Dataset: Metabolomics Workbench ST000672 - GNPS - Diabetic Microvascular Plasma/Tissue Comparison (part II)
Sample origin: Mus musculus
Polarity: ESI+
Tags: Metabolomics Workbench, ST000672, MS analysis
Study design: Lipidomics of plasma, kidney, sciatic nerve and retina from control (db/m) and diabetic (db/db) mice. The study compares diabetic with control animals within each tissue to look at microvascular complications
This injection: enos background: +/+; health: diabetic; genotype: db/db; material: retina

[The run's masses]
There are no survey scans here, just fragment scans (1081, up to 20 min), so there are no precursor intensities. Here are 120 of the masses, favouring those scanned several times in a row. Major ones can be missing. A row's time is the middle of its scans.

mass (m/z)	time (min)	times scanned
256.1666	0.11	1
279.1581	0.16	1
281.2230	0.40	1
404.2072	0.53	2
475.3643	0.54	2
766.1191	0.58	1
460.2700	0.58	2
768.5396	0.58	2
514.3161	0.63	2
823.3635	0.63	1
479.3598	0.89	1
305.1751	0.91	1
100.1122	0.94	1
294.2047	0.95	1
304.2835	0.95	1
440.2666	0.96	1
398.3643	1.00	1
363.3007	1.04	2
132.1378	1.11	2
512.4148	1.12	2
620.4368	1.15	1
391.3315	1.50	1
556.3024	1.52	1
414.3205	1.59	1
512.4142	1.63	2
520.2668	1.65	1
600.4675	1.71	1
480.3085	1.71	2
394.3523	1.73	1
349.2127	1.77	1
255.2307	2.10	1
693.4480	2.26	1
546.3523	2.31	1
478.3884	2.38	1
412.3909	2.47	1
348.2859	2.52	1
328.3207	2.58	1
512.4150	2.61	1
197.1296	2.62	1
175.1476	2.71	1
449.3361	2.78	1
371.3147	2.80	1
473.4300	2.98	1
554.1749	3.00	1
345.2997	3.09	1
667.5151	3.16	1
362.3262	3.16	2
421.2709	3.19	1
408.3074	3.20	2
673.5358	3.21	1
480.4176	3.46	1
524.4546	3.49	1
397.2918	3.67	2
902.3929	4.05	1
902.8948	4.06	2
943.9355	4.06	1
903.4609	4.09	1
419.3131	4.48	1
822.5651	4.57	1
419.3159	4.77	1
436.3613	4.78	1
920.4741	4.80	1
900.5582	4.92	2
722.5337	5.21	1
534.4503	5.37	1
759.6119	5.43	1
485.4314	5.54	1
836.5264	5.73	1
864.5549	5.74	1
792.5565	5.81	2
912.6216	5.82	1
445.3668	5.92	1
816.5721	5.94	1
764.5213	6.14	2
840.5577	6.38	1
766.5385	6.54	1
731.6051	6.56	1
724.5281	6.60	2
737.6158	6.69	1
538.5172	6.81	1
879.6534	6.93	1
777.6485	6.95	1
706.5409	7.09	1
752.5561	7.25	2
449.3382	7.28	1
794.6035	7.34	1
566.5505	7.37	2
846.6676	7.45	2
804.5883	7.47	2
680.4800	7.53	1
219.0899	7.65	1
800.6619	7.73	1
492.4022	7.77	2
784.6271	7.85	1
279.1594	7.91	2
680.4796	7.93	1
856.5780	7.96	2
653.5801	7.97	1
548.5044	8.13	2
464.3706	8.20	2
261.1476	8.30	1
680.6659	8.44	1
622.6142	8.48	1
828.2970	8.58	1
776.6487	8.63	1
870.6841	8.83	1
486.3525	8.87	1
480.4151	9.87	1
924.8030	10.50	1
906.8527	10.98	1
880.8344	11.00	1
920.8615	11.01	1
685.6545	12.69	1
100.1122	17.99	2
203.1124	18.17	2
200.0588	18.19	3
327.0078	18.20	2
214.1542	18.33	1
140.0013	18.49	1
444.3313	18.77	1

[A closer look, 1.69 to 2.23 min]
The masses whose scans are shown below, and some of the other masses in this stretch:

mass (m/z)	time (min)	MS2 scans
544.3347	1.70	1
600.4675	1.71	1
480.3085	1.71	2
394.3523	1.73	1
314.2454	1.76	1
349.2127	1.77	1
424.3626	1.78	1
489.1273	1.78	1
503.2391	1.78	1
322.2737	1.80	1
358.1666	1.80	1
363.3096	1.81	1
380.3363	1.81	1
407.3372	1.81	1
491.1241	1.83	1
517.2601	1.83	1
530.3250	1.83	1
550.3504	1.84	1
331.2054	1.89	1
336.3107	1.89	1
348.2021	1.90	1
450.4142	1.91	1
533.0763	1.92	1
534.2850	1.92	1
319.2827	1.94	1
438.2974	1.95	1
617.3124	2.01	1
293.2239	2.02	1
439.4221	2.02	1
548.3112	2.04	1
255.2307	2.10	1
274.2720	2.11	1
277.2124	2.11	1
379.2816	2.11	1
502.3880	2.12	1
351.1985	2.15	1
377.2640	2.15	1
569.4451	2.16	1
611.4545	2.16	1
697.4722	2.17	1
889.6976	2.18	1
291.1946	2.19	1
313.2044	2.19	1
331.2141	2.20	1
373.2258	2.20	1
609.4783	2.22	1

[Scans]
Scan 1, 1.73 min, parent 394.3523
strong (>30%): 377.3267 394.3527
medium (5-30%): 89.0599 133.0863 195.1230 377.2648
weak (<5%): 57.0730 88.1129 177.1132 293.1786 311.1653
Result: Ion C21H48NO5+, likely [M+NH4]+ of C21H44O5; structure open. (p = 0.90). Likely class: Organooxygen compounds.
Candidates for C21H44O5 [M+NH4]+, with the chance of each:
  2-[2-[2-(2-tridecoxyethoxy)ethoxy]ethoxy]ethanol, CCCCCCCCCCCCCOCCOCCOCCOCCO: 25%
  2-[2-[2-[2-(11-methyldodecoxy)ethoxy]ethoxy]ethoxy]ethanol, CC(C)CCCCCCCCCCOCCOCCOCCOCCO: 3%
  other: 72%
Annotated peaks:
  195.1230: C8H19O5+
  377.3267: C21H45O5+ (loss of NH3)
  394.3527: precursor

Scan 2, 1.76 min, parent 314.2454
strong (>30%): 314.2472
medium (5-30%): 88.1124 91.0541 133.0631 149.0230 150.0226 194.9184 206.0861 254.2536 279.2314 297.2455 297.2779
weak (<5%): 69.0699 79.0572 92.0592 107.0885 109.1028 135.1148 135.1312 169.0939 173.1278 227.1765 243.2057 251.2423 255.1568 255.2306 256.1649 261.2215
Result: Fragments with one fitting formula: 91.0541 C7H7+, 88.1124 C5H14N+, 69.0699 C5H9+. Formula: undetermined. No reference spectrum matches.

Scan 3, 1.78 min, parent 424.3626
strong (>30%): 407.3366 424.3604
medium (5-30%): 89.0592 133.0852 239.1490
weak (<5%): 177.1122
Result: Laureth-5, CCCCCCCCCCCCOCCOCCOCCOCCOCCO or a close isomer (C22H46O6, [M+NH4]+). (p = 0.91). Likely class: Organooxygen compounds.
Candidates for C22H46O6 [M+NH4]+, with the chance of each:
  Laureth-5, CCCCCCCCCCCCOCCOCCOCCOCCOCCO: 37%
  CCCCCCCCCCC(C)OCCOCCOCCOCCOCCO: 4%
  other: 59%
Annotated peaks:
  239.1490: C10H23O6+
  407.3366: C22H47O6+ (loss of NH3)
  424.3604: precursor

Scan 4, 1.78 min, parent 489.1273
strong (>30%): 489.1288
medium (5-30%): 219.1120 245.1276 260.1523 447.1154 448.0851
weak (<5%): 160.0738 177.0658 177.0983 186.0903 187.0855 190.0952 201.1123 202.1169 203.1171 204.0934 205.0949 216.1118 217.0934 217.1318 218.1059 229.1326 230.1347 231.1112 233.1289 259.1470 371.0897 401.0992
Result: Likely C=CCN(CC=C)c1cc(NC(C)=O)c(N=Nc2c(Cl)cc([N+](=O)[O-])cc2[N+](=O)[O-])cc1OC (C21H21ClN6O6, [M+H]+). (p = 0.73). Likely class: Benzene and substituted derivatives.
Candidates for C21H21ClN6O6 [M+H]+, with the chance of each:
  C=CCN(CC=C)c1cc(NC(C)=O)c(N=Nc2c(Cl)cc([N+](=O)[O-])cc2[N+](=O)[O-])cc1OC: 73%
  other: 27%
Annotated peaks:
  203.1171: C12H15N2O+
  216.1118: C10H12N6+•
  217.0934: C7H13N4O4+
  229.1326: C14H17N2O+
  447.1154: C19H20ClN6O5+ (loss of C2H2O)
  489.1288: precursor

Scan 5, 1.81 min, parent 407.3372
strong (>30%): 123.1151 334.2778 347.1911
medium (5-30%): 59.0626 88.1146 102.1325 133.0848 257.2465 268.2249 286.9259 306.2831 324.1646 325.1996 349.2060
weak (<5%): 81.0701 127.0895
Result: Comes out with scan 3, and together they fit one molecule, C22H46O6, as [M+NH4]+ there and [M+H]+ here. The ion is then C22H47O6+.

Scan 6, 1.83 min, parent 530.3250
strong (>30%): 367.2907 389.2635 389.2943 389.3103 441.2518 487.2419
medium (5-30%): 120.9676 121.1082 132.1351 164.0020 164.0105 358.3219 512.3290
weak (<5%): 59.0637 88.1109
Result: Tentative composition C27H49NO7P+. This scan alone may not settle the call.

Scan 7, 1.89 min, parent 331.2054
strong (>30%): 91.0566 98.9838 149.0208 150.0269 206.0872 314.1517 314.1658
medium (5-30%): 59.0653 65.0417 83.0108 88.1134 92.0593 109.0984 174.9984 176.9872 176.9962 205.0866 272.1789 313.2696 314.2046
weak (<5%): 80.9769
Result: Tentative composition C24H27O+. Another ion of the same compound would help confirm this. Much of the strong signal is not assigned to this ion.

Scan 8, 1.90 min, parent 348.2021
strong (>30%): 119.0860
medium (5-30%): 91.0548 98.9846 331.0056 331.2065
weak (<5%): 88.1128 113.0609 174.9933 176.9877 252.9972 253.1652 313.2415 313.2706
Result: Fragments with one fitting formula: 119.0860 C9H11+, 91.0548 C7H7+. Candidate ion formulas, none certain: C16H30NO7+, score 0.19. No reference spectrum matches.

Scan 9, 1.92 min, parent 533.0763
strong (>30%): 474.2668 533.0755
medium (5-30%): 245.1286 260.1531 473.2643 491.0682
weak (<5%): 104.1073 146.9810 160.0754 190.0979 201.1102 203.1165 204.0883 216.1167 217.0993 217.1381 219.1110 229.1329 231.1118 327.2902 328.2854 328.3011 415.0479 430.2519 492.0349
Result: Precursor loses C2H2O to 491.0682. Fragments with one fitting formula: 104.1073 C5H14NO+. Formula: undetermined. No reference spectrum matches.

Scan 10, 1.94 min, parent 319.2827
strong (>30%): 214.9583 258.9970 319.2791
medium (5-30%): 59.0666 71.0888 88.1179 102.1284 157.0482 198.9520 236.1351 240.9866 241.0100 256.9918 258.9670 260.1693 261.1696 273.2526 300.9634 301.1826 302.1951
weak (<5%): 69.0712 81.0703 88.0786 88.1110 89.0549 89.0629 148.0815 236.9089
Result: Fragments with one fitting formula: 102.1284 C6H16N+, 81.0703 C6H9+. Formula: undetermined. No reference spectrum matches.

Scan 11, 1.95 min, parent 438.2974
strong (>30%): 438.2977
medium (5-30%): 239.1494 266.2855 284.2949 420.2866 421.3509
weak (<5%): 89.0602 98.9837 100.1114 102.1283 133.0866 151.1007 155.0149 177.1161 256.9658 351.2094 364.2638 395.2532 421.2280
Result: Tentative composition C21H45NO6P+. (p = 0.53).
Annotated peaks:
  100.1114: C6H14N+
  266.2855: C18H36N+
  284.2949: C18H38NO+
  420.2866: C21H43NO5P+ (loss of H2O)
  438.2977: precursor

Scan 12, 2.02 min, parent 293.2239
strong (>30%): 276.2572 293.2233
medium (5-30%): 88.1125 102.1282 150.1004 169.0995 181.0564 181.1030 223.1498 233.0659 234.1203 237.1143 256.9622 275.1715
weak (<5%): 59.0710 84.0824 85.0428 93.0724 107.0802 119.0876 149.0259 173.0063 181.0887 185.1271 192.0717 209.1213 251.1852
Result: Fragments with one fitting formula: 102.1282 C6H16N+, 88.1125 C5H14N+. Formula: undetermined. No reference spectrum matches.

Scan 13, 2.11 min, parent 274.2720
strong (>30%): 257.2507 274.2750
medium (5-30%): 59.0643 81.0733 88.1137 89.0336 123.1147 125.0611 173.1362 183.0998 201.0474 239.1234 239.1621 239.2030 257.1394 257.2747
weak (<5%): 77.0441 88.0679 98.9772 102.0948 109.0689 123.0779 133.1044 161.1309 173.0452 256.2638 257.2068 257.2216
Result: Tentative composition C16H36NO2+. This scan alone may not settle the call.

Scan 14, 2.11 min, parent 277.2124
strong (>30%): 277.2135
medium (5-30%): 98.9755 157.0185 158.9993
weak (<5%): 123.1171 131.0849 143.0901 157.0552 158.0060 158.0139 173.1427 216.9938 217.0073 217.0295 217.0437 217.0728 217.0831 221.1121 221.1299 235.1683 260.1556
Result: The ion is C16H30NaO2+. Another ion of the same compound would help confirm this.

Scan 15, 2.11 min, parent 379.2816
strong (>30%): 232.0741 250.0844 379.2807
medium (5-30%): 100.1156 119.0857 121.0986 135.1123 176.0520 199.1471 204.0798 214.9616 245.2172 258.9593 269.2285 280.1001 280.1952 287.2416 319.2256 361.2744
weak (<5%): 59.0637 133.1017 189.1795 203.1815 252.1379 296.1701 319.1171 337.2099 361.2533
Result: Fragments with one fitting formula: 135.1123 C5H15N2O2+, 133.1017 C10H13+, 119.0857 C9H11+. Formula: undetermined. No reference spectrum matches.

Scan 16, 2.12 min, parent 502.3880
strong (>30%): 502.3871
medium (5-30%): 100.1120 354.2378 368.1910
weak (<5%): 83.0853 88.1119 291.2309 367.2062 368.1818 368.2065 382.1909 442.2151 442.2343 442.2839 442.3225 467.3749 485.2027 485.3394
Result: Fragments with one fitting formula: 100.1120 C6H14N+, 88.1119 C5H14N+, 83.0853 C6H11+. Candidate ion formulas, none certain: C31H52NO4+, score 0.10. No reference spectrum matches.

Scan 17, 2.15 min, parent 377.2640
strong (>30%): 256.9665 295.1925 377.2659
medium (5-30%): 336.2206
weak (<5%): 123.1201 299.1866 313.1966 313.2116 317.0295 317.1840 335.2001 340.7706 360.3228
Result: Tentative composition C21H38NaO4+. Another ion of the same compound would help confirm this.

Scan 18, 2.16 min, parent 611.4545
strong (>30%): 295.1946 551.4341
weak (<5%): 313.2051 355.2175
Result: Precursor loses C2H4O2 to 551.4341. Candidate ion formulas, none certain: C32H69O6P2+, score 0.15. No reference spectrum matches.

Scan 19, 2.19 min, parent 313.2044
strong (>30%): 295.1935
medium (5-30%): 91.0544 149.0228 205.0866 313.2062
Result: Precursor loses H2O to 295.1935. Fragments with one fitting formula: 91.0544 C7H7+. Candidate ion formulas, none certain: C16H30N2O2P+, score 0.21. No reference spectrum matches.

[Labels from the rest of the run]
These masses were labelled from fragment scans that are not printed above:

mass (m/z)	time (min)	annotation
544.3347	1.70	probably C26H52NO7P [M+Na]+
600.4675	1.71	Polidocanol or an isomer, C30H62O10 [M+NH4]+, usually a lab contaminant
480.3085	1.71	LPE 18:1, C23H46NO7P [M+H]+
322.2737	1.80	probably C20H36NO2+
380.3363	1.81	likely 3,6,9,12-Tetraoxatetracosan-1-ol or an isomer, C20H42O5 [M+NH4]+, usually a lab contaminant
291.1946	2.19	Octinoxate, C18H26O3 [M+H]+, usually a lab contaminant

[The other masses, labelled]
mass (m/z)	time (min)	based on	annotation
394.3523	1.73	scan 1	probably C21H44O5 [M+NH4]+
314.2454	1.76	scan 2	unassigned
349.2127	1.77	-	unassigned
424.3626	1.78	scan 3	Laureth-5 or an isomer, C22H46O6 [M+NH4]+, usually a lab contaminant
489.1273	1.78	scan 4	likely C=CCN(CC=C)c1cc(NC(C)=O)c(N=Nc2c(Cl)cc([N+](=O)[O-])cc2[N+](=O)[O-])cc1OC, C21H21ClN6O6 [M+H]+, usually a lab contaminant
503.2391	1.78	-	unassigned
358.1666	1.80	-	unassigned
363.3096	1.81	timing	probably [M+H]+ of the molecule that gives 380.3363 (likely 3,6,9,12-Tetraoxatetracosan-1-ol or an isomer), usually a lab contaminant
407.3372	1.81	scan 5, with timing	probably [M+H]+ of the molecule that gives 424.3626 (Laureth-5 or an isomer), usually a lab contaminant
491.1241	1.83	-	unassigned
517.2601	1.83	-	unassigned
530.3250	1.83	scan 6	tentatively C27H49NO7P+
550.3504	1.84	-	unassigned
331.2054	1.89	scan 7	tentatively C24H27O+ (the spectrum may be mixed)
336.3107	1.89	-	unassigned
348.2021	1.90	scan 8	unassigned
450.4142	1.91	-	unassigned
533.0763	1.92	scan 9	unassigned
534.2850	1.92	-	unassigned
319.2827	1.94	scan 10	unassigned
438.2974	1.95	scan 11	tentatively C21H45NO6P+
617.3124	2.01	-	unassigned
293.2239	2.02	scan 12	unassigned
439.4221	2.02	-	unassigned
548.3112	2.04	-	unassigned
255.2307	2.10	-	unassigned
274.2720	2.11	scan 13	tentatively C16H36NO2+
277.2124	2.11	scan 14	probably C16H30NaO2+
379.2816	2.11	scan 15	unassigned
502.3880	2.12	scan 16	unassigned
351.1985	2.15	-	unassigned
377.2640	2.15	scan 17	tentatively C21H38NaO4+
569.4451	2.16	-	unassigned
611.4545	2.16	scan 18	unassigned
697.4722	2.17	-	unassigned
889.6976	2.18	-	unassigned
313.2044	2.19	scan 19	unassigned
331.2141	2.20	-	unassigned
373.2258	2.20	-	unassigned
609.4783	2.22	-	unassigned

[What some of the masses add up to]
- At 1.78 min, 2 masses probably come from one molecule, Laureth-5 or an isomer (C22H46O6), usually a lab contaminant: 424.3626 [M+NH4]+ and 407.3372 [M+H]+.
- At 1.81 min, 2 masses probably come from one molecule, likely 3,6,9,12-Tetraoxatetracosan-1-ol or an isomer (C20H42O5), usually a lab contaminant: 380.3363 [M+NH4]+ and 363.3096 [M+H]+.